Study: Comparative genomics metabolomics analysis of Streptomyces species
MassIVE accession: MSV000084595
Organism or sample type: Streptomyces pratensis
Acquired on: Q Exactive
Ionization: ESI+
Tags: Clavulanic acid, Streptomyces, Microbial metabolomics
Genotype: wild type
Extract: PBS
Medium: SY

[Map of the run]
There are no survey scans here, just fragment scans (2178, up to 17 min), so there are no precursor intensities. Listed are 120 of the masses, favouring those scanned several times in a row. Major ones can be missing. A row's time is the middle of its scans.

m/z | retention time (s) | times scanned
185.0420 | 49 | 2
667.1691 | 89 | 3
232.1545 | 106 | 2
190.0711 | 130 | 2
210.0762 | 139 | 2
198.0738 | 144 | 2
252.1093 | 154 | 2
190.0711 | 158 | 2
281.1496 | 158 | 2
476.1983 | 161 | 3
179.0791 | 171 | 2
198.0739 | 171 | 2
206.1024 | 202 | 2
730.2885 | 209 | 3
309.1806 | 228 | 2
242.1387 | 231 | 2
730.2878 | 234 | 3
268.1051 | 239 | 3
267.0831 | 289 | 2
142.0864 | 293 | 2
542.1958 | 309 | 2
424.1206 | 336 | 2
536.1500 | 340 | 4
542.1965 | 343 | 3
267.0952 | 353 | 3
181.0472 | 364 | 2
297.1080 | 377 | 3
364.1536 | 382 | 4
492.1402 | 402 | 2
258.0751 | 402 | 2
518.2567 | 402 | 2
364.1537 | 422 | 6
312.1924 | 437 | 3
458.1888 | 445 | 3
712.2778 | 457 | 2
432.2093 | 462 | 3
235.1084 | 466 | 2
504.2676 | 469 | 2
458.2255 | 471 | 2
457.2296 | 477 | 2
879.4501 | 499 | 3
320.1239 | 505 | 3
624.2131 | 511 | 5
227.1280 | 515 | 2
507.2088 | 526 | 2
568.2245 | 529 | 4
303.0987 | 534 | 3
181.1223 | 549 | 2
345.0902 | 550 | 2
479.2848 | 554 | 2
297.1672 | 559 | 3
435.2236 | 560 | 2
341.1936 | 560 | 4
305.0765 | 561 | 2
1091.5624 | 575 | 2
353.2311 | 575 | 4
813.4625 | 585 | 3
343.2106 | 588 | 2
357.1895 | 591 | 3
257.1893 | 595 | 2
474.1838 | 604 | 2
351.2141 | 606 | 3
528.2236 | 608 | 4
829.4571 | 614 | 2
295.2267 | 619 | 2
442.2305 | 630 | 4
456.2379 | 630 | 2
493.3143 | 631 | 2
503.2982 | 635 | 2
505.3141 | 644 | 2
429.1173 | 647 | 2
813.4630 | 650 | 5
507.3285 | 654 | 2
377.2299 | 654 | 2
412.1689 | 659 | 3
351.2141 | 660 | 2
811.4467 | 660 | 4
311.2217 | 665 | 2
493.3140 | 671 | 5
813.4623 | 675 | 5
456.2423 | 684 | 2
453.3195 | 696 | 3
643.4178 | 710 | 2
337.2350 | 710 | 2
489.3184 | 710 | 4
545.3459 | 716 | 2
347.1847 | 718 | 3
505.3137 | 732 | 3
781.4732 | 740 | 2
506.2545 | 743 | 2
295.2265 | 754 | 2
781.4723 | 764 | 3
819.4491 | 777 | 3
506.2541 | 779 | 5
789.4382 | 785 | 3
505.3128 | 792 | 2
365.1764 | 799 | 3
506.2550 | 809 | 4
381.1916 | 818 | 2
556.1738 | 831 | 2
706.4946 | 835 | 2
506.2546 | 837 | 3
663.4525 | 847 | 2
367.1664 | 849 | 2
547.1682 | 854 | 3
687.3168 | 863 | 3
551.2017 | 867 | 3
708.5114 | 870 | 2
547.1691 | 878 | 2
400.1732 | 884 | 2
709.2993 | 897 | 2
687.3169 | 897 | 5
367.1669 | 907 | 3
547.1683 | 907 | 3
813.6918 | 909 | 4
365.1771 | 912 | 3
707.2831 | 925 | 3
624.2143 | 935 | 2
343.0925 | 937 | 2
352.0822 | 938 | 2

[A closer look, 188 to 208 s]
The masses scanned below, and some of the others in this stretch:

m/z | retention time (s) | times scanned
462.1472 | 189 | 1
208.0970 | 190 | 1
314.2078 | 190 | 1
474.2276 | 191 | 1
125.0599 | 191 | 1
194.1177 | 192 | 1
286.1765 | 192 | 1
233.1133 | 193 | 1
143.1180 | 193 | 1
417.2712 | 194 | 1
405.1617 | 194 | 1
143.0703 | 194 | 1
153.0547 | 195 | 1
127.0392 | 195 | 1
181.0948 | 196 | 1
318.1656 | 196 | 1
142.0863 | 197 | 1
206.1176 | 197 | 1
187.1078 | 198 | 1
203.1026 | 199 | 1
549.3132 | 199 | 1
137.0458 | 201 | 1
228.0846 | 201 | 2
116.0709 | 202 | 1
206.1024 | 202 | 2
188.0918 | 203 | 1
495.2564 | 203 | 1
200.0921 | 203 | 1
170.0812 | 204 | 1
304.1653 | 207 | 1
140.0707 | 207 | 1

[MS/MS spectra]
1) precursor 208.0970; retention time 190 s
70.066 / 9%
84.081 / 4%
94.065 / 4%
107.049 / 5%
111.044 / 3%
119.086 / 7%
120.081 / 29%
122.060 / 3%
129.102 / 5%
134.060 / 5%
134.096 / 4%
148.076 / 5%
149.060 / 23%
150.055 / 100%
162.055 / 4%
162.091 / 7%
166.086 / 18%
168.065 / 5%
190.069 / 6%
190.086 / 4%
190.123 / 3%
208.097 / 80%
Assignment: The ion is C11H14NO3+.
Fragment ions: 208.097 = C11H14NO3+ precursor; 190.086 = C11H12NO2+; 168.065 = C8H10NO3+; 166.086 = C9H12NO2+; 162.091 = C10H12NO+; 162.055 = C9H8NO2+; 150.055 = C8H8NO2+; 149.060 = C9H9O2+; 148.076 = C9H10NO+; 134.060 = C8H8NO+; 120.081 = C8H10N+; 119.086 = C9H11+; 107.049 = C7H7O+; 94.065 = C6H8N+; 70.066 = C4H8N+

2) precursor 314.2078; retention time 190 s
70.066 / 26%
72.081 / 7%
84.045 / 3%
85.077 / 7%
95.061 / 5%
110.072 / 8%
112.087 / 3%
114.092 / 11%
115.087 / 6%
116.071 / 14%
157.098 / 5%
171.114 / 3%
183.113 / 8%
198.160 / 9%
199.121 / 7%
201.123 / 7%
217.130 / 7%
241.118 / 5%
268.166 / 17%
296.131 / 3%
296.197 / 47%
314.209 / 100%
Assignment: Ion C15H28N3O4+, likely [M+H]+ of C15H27N3O4; structure open.
Fragment ions: 314.209 = C15H28N3O4+ precursor; 296.197 = C15H26N3O3+; 268.166 = C13H22N3O3+; 241.118 = C11H17N2O4+; 201.123 = C9H17N2O3+; 198.160 = C10H20N3O+; 183.113 = C9H15N2O2+; 171.114 = C8H15N2O2+; 157.098 = C7H13N2O2+; 116.071 = C5H10NO2+; 115.087 = C5H11N2O+; 114.092 = C6H12NO+; 112.087 = C5H10N3+; 110.072 = C5H8N3+; 95.061 = C5H7N2+; 85.077 = C4H9N2+; 84.045 = C4H6NO+; 72.081 = C4H10N+; 70.066 = C4H8N+

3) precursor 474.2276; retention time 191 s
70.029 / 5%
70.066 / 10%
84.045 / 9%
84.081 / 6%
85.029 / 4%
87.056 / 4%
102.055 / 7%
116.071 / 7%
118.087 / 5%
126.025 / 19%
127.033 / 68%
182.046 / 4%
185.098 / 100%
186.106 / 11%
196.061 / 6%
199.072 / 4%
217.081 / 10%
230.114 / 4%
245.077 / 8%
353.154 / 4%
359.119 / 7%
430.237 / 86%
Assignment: Precursor loses CO2 to 430.237. Small ions: 118.087 C5H12NO2+, 116.071 C5H10NO2+, 102.055 C4H8NO2+, 84.081 C5H10N+, 84.045 C4H6NO+, 70.029 C3H4NO+.

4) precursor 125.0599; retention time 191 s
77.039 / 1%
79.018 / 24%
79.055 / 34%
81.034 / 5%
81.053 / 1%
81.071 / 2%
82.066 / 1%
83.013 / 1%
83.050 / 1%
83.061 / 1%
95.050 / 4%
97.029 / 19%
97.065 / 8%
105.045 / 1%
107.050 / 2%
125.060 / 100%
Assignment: The ion is C7H9O2+.
Fragment ions: 125.060 = C7H9O2+ precursor; 107.050 = C7H7O+; 97.065 = C6H9O+; 97.029 = C5H5O2+; 95.050 = C6H7O+; 81.071 = C6H9+; 81.034 = C5H5O+; 79.055 = C6H7+; 79.018 = C5H3O+

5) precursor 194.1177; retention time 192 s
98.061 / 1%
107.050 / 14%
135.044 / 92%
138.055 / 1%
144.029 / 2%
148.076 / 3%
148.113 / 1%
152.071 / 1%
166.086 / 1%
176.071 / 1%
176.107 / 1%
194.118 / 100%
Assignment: The ion is C11H16NO2+.
Fragment ions: 194.118 = C11H16NO2+ precursor; 135.044 = C8H7O2+; 107.050 = C7H7O+

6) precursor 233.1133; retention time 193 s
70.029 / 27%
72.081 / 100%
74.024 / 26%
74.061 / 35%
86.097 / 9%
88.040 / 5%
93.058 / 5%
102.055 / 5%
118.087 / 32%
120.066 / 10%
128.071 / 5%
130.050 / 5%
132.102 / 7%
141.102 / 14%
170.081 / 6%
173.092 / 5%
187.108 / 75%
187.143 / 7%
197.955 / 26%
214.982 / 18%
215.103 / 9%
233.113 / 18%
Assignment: Ion C9H17N2O5+, likely [M+H]+ of C9H16N2O5; structure open.
Fragment ions: 233.113 = C9H17N2O5+ precursor; 215.103 = C9H15N2O4+; 187.108 = C8H15N2O3+; 173.092 = C7H13N2O3+; 170.081 = C8H12NO3+; 141.102 = C7H13N2O+; 132.102 = C6H14NO2+; 130.050 = C5H8NO3+; 128.071 = C6H10NO2+; 120.066 = C4H10NO3+; 118.087 = C5H12NO2+; 102.055 = C4H8NO2+; 88.040 = C3H6NO2+; 86.097 = C5H12N+; 74.061 = C3H8NO+; 74.024 = C2H4NO2+; 72.081 = C4H10N+; 70.029 = C3H4NO+
Possible structures for C9H16N2O5 [M+H]+ (probability): CC(C)C(NC(=O)CC(N)C(=O)O)C(=O)O, p=46%; Aspartyl-Valine, CC(C)C(NC(=O)C(N)CC(=O)O)C(=O)O, p=17%; not listed, p=37%

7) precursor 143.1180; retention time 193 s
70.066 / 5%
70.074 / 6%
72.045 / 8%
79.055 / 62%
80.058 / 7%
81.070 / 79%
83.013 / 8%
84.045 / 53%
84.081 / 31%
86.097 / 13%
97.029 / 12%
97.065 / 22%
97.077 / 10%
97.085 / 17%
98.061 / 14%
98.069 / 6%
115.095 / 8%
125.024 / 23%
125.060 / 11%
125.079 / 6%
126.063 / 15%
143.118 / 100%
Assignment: The ion is C7H15N2O+. May be an in-source fragment.
Fragment ions: 143.118 = C7H15N2O+ precursor; 98.061 = C5H8NO+; 97.077 = C5H9N2+; 97.065 = C6H9O+; 86.097 = C5H12N+; 84.081 = C5H10N+; 84.045 = C4H6NO+; 81.070 = C6H9+; 79.055 = C6H7+; 72.045 = C3H6NO+; 70.066 = C4H8N+

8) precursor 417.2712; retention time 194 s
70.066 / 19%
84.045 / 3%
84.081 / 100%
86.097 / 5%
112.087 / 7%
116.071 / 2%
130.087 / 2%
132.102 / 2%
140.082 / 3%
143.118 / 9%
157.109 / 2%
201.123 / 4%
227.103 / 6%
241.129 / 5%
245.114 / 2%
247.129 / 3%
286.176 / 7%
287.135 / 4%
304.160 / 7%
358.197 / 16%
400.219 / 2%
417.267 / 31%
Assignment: Precursor loses C3H9N to 358.197. Small ions: 143.118 C7H15N2O+, 112.087 C5H10N3+, 86.097 C5H12N+, 84.081 C5H10N+. Often a marker: 84.081 (lysine or pipecolate immonium); isomers are possible. Candidate ion formulas, none certain: C19H37N4O6+, score 0.15.

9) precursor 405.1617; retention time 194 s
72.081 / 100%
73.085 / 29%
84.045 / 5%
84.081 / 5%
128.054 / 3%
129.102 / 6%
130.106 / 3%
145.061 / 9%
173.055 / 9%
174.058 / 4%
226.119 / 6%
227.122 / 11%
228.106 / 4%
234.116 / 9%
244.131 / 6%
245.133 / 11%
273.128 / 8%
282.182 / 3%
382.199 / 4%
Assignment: Tentative composition C15H25N4O9+.
Fragment ions: 226.119 = C10H16N3O3+; 173.055 = C6H9N2O4+; 145.061 = C5H9N2O3+; 129.102 = C6H13N2O+; 84.081 = C5H10N+; 84.045 = C4H6NO+; 72.081 = C4H10N+

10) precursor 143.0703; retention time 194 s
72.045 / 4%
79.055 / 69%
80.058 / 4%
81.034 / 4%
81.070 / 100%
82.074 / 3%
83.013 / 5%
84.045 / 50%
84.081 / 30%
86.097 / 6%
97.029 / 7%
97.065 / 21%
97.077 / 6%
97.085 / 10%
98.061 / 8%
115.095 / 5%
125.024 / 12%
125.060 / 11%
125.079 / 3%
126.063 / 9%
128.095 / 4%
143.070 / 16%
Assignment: Precursor loses H2O to 125.060, CH2O2 to 97.065, CH2O2 + H2O to 79.055. Small ions: 125.060 C7H9O2+, 98.061 C5H8NO+, 97.077 C5H9N2+, 97.065 C6H9O+, 97.029 C5H5O2+, 84.045 C4H6NO+, 81.070 C6H9+, 79.055 C6H7+. Often a marker: 84.045 (glutamate or glutamine fragment); isomers are possible.

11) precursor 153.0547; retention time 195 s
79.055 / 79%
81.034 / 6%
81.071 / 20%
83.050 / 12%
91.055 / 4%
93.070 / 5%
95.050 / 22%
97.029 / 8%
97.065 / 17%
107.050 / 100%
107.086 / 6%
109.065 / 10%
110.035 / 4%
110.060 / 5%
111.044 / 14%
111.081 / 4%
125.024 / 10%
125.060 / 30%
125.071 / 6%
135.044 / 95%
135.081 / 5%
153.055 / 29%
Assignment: The ion is C8H9O3+.
Fragment ions: 153.055 = C8H9O3+ precursor; 135.044 = C8H7O2+; 125.060 = C7H9O2+; 125.024 = C6H5O3+; 111.044 = C6H7O2+; 109.065 = C7H9O+; 107.050 = C7H7O+; 97.065 = C6H9O+; 97.029 = C5H5O2+; 95.050 = C6H7O+; 83.050 = C5H7O+; 81.071 = C6H9+; 81.034 = C5H5O+; 79.055 = C6H7+

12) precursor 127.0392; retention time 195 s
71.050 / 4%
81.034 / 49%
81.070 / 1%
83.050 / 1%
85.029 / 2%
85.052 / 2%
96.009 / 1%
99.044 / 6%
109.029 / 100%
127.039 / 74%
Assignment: The ion is C6H7O3+.
Fragment ions: 127.039 = C6H7O3+ precursor; 109.029 = C6H5O2+; 99.044 = C5H7O2+; 81.034 = C5H5O+

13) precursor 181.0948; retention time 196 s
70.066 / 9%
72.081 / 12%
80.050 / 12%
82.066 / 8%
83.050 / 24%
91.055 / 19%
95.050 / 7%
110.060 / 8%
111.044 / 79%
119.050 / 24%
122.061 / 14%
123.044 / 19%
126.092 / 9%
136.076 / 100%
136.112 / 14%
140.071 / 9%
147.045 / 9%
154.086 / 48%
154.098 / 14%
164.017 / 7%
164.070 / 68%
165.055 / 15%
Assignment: Tentative composition C7H14N2NaO2+. Another ion of the same compound would help confirm this. Much of the strong signal is not assigned to this ion.

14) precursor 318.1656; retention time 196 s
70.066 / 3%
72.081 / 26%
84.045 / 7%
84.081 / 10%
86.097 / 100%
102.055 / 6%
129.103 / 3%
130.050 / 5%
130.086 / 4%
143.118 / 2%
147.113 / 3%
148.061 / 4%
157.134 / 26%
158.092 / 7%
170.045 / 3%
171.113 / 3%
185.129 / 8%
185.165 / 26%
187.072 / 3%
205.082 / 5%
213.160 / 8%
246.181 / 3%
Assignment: Ion C13H24N3O6+, likely [M+H]+ of C13H23N3O6; structure open. Likely class: Polypeptides.
Fragment ions: 213.160 = C11H21N2O2+; 205.082 = C7H13N2O5+; 185.165 = C10H21N2O+; 185.129 = C9H17N2O2+; 158.092 = C6H12N3O2+; 157.134 = C8H17N2O+; 148.061 = C5H10NO4+; 130.050 = C5H8NO3+; 102.055 = C4H8NO2+; 86.097 = C5H12N+; 84.081 = C5H10N+; 84.045 = C4H6NO+; 72.081 = C4H10N+

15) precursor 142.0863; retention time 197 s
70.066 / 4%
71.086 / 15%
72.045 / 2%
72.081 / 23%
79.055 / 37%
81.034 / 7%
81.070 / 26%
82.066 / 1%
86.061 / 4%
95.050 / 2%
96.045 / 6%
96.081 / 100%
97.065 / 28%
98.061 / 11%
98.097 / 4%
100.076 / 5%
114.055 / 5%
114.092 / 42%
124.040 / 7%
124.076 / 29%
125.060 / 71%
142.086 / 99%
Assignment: Level 3: related to the [M+H-H2O]+ ion of Aminocaproic acid, NCCCCCC(=O)O, with +CO (+27.9949 Da). That gives C7H12NO2+. The formula is firmer than the structure.
Fragment ions: 142.086 = C7H12NO2+ precursor; 125.060 = C7H9O2+; 124.076 = C7H10NO+; 114.092 = C6H12NO+; 100.076 = C5H10NO+; 97.065 = C6H9O+; 96.081 = C6H10N+; 96.045 = C5H6NO+; 95.050 = C6H7O+; 79.055 = C6H7+; 72.081 = C4H10N+; 71.086 = C5H11+

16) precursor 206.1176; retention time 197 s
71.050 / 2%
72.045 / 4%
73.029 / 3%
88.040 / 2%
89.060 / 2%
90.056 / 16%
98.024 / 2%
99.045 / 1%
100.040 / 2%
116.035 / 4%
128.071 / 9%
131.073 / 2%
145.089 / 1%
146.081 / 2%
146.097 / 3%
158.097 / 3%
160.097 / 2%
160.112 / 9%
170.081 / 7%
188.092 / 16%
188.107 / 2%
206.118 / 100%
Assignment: Tentative composition C12H16NO2+.
Fragment ions: 206.118 = C12H16NO2+ precursor; 188.107 = C12H14NO+; 160.112 = C11H14N+; 158.097 = C11H12N+; 146.097 = C10H12N+; 131.073 = C9H9N+•; 128.071 = C6H10NO2+; 100.040 = C4H6NO2+; 99.045 = C5H7O2+; 98.024 = C4H4NO2+; 90.056 = C3H8NO2+; 88.040 = C3H6NO2+; 73.029 = C3H5O2+; 72.045 = C3H6NO+; 71.050 = C4H7O+

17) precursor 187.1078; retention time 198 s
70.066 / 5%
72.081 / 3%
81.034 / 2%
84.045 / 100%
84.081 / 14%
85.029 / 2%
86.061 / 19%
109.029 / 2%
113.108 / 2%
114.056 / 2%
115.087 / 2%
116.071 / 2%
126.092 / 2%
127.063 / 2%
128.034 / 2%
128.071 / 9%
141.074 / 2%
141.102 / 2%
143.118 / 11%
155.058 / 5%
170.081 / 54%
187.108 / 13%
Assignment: Ion C8H15N2O3+, likely [M+H]+ of C8H14N2O3; structure open.
Fragment ions: 187.108 = C8H15N2O3+ precursor; 170.081 = C8H12NO3+; 143.118 = C7H15N2O+; 128.071 = C6H10NO2+; 86.061 = C4H8NO+; 84.081 = C5H10N+; 84.045 = C4H6NO+; 70.066 = C4H8N+

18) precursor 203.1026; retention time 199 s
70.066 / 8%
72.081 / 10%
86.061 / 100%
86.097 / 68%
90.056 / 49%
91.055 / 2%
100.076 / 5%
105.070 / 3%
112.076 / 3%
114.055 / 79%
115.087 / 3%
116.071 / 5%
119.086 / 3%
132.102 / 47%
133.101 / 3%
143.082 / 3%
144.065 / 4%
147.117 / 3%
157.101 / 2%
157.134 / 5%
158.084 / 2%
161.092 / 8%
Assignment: Ion C8H15N2O4+, likely [M+H]+ of C8H14N2O4; structure open.
Fragment ions: 161.092 = C6H13N2O3+; 132.102 = C6H14NO2+; 116.071 = C5H10NO2+; 114.055 = C5H8NO2+; 100.076 = C5H10NO+; 90.056 = C3H8NO2+; 86.097 = C5H12N+; 86.061 = C4H8NO+; 72.081 = C4H10N+; 70.066 = C4H8N+
Possible structures for C8H14N2O4 [M+H]+ (probability): 3-(3-acetamidopropanoylamino)propanoic acid, CC(=O)NCCC(=O)NCCC(=O)O, p=8%; 2-[[(2S)-2-acetamidopropanoyl]amino]propanoic acid, CC(=O)NC(C)C(=O)NC(C)C(=O)O, p=5%; 2-(3-acetamidopropanoylamino)propanoic acid, CC(=O)NCCC(=O)NC(C)C(=O)O (in silico), p=4%; not listed, p=83%

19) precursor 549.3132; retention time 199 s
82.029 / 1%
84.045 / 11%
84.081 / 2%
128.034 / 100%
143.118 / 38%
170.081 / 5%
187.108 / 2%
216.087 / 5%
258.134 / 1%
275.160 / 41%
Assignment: Small ions: 170.081 C8H12NO3+, 143.118 C7H15N2O+, 128.034 C5H6NO3+, 84.045 C4H6NO+.

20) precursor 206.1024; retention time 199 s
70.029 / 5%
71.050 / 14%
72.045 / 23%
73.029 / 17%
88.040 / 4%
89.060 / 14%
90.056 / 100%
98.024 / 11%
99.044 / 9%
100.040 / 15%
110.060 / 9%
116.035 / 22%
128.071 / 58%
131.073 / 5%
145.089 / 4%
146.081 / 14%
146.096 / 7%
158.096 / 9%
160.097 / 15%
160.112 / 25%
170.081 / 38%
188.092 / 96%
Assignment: Ion C8H16NO5+, likely [M+H]+ of C8H15NO5; structure open. Likely class: Carboxylic acids and derivatives.
Fragment ions: 188.092 = C8H14NO4+; 170.081 = C8H12NO3+; 160.097 = C7H14NO3+; 146.081 = C6H12NO3+; 128.071 = C6H10NO2+; 116.035 = C4H6NO3+; 110.060 = C6H8NO+; 100.040 = C4H6NO2+; 99.044 = C5H7O2+; 98.024 = C4H4NO2+; 90.056 = C3H8NO2+; 89.060 = C4H9O2+; 73.029 = C3H5O2+; 72.045 = C3H6NO+; 71.050 = C4H7O+; 70.029 = C3H4NO+
Possible structures for C8H15NO5 [M+H]+ (probability): 3-[(2,3-dihydroxy-3-methylbutanoyl)amino]propanoic acid, CC(C)(O)C(O)C(=O)NCCC(=O)O, p=6%; 3-[(2,4-dihydroxy-3-methylbutanoyl)amino]propanoic acid, CC(CO)C(O)C(=O)NCCC(=O)O, p=5%; not listed, p=89%

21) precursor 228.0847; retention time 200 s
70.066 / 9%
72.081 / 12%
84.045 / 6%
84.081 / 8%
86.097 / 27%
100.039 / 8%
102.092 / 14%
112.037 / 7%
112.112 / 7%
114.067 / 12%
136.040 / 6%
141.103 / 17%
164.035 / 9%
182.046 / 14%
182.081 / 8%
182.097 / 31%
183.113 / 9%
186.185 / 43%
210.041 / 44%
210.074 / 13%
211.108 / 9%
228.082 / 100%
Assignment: Comes out with scan 20, and the two masses fit one molecule, C8H15NO5, as [M+H]+ there and [M+Na]+ here. Without that clue: Precursor loses H2O to 210.074. Small ions: 102.092 C5H12NO+, 100.039 C4H6NO2+, 86.097 C5H12N+, 84.081 C5H10N+, 84.045 C4H6NO+, 72.081 C4H10N+. Often a marker: 86.097 (leucine or isoleucine immonium), 84.081 (lysine or pipecolate immonium); isomers are possible.

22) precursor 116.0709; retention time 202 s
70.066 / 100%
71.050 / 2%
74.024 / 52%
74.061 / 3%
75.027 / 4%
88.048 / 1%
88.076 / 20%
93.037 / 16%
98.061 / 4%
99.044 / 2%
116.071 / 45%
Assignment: The ion is C5H10NO2+.
Fragment ions: 116.071 = C5H10NO2+ precursor; 88.076 = C4H10NO+; 74.024 = C2H4NO2+; 70.066 = C4H8N+

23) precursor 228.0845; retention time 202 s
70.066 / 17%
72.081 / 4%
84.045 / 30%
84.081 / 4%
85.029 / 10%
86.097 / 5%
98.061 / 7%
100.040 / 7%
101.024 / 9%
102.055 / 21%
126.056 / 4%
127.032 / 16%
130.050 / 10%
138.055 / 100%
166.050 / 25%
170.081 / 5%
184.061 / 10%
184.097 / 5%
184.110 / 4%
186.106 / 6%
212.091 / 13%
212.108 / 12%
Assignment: Appears at about the same time as scan 20, and the two masses fit one molecule, C8H15NO5, as [M+H]+ there and [M+Na]+ here. That would make the ion C8H15NNaO5+.
Fragment ions: 170.081 = C8H12NO3+; 138.055 = C7H8NO2+; 130.050 = C5H8NO3+; 126.056 = C6H8NO2+; 102.055 = C4H8NO2+; 101.024 = C4H5O3+; 100.040 = C4H6NO2+; 98.061 = C5H8NO+; 86.097 = C5H12N+; 85.029 = C4H5O2+; 84.045 = C4H6NO+; 70.066 = C4H8N+

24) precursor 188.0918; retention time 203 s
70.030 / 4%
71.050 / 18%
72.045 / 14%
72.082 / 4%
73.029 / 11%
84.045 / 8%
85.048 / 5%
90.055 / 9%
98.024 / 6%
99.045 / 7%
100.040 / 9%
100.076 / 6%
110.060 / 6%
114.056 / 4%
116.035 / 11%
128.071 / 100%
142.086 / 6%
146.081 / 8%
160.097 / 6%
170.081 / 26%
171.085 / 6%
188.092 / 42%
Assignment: Appears at about the same time as scan 20, and the two masses fit one molecule, C8H15NO5, as [M+H]+ there and [M+H-H2O]+ here. So this ion is probably C8H14NO4+.
Fragment ions: 188.092 = C8H14NO4+ precursor; 170.081 = C8H12NO3+; 160.097 = C7H14NO3+; 146.081 = C6H12NO3+; 142.086 = C7H12NO2+; 128.071 = C6H10NO2+; 116.035 = C4H6NO3+; 110.060 = C6H8NO+; 100.040 = C4H6NO2+; 99.045 = C5H7O2+; 98.024 = C4H4NO2+; 90.055 = C3H8NO2+; 73.029 = C3H5O2+; 72.082 = C4H10N+; 72.045 = C3H6NO+; 71.050 = C4H7O+; 70.030 = C3H4NO+

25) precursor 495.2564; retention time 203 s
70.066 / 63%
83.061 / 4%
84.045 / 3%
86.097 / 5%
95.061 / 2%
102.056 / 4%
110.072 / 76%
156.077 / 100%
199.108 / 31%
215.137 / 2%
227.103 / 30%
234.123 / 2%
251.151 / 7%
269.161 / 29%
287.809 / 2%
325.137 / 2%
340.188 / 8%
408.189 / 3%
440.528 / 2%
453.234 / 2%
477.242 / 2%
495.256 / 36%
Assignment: Ion C22H35N6O7+, likely [M+H]+ of C22H34N6O7; structure open. Likely class: Polypeptides.
Fragment ions: 495.256 = C22H35N6O7+ precursor; 340.188 = C16H26N3O5+; 251.151 = C12H19N4O2+; 227.103 = C10H15N2O4+; 199.108 = C9H15N2O3+; 156.077 = C6H10N3O2+; 110.072 = C5H8N3+; 86.097 = C5H12N+; 70.066 = C4H8N+

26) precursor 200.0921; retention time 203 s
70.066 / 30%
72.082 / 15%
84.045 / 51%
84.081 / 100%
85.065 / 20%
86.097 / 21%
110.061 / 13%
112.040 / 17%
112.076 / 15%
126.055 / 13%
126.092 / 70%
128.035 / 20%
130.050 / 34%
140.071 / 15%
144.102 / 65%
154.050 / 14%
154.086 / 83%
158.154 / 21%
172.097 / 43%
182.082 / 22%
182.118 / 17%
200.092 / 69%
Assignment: The ion is C9H14NO4+.
Fragment ions: 200.092 = C9H14NO4+ precursor; 182.082 = C9H12NO3+; 172.097 = C8H14NO3+; 154.086 = C8H12NO2+; 154.050 = C7H8NO3+; 144.102 = C7H14NO2+; 140.071 = C7H10NO2+; 130.050 = C5H8NO3+; 128.035 = C5H6NO3+; 126.092 = C7H12NO+; 126.055 = C6H8NO2+; 112.076 = C6H10NO+; 112.040 = C5H6NO2+; 110.061 = C6H8NO+; 86.097 = C5H12N+; 85.065 = C5H9O+; 84.081 = C5H10N+; 84.045 = C4H6NO+; 72.082 = C4H10N+; 70.066 = C4H8N+

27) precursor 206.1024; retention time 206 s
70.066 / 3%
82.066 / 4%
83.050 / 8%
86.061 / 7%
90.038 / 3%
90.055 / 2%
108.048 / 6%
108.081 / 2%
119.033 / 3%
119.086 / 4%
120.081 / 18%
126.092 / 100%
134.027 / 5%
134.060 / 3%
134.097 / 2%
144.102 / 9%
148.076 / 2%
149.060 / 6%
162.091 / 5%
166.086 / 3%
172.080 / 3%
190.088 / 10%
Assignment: Tentative composition C8H16NO5+.
Fragment ions: 144.102 = C7H14NO2+; 126.092 = C7H12NO+; 86.061 = C4H8NO+; 83.050 = C5H7O+

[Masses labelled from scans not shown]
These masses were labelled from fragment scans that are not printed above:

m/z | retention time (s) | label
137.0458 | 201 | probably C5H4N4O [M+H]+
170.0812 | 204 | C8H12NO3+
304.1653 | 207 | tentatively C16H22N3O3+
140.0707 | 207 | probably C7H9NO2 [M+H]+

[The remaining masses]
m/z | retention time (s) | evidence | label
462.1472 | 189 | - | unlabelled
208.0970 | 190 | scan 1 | C11H14NO3+
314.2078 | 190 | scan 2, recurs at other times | probably C15H27N3O4 [M+H]+ (perhaps background, or a peak's tail)
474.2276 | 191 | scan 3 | unlabelled
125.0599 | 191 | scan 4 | C7H9O2+
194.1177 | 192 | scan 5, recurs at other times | C11H16NO2+ (perhaps background, or a peak's tail)
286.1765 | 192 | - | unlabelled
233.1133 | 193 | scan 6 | probably C9H16N2O5 [M+H]+
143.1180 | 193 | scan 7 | C7H15N2O+
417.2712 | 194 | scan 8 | unlabelled
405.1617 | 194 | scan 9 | tentatively C15H25N4O9+
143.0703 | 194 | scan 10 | unlabelled
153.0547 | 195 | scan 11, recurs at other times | C8H9O3+ (perhaps background, or a peak's tail)
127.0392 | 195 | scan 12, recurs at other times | C6H7O3+ (perhaps background, or a peak's tail)
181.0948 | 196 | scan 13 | tentatively C7H14N2NaO2+ (the spectrum may be mixed)
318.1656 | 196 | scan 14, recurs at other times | probably C13H23N3O6 [M+H]+ (perhaps background, or a peak's tail)
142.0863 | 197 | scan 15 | C7H12NO2+
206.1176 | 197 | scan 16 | tentatively C12H16NO2+
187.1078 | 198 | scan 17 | probably C8H14N2O3 [M+H]+
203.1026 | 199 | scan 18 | probably C8H14N2O4 [M+H]+
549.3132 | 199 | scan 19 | unlabelled
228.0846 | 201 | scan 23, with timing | probably [M+Na]+ of the molecule that gives 206.1024 (C8H15NO5)
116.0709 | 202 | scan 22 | C5H10NO2+
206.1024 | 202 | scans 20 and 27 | probably C8H15NO5 [M+H]+
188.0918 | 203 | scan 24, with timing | probably [M+H-H2O]+ of the molecule that gives 206.1024 (C8H15NO5)
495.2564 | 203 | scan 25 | probably C22H34N6O7 [M+H]+
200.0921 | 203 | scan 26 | C9H14NO4+

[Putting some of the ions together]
- At 202 s, 3 masses probably come from one molecule, C8H15NO5: 206.1024 [M+H]+, 228.0846 [M+Na]+ and 188.0918 [M+H-H2O]+.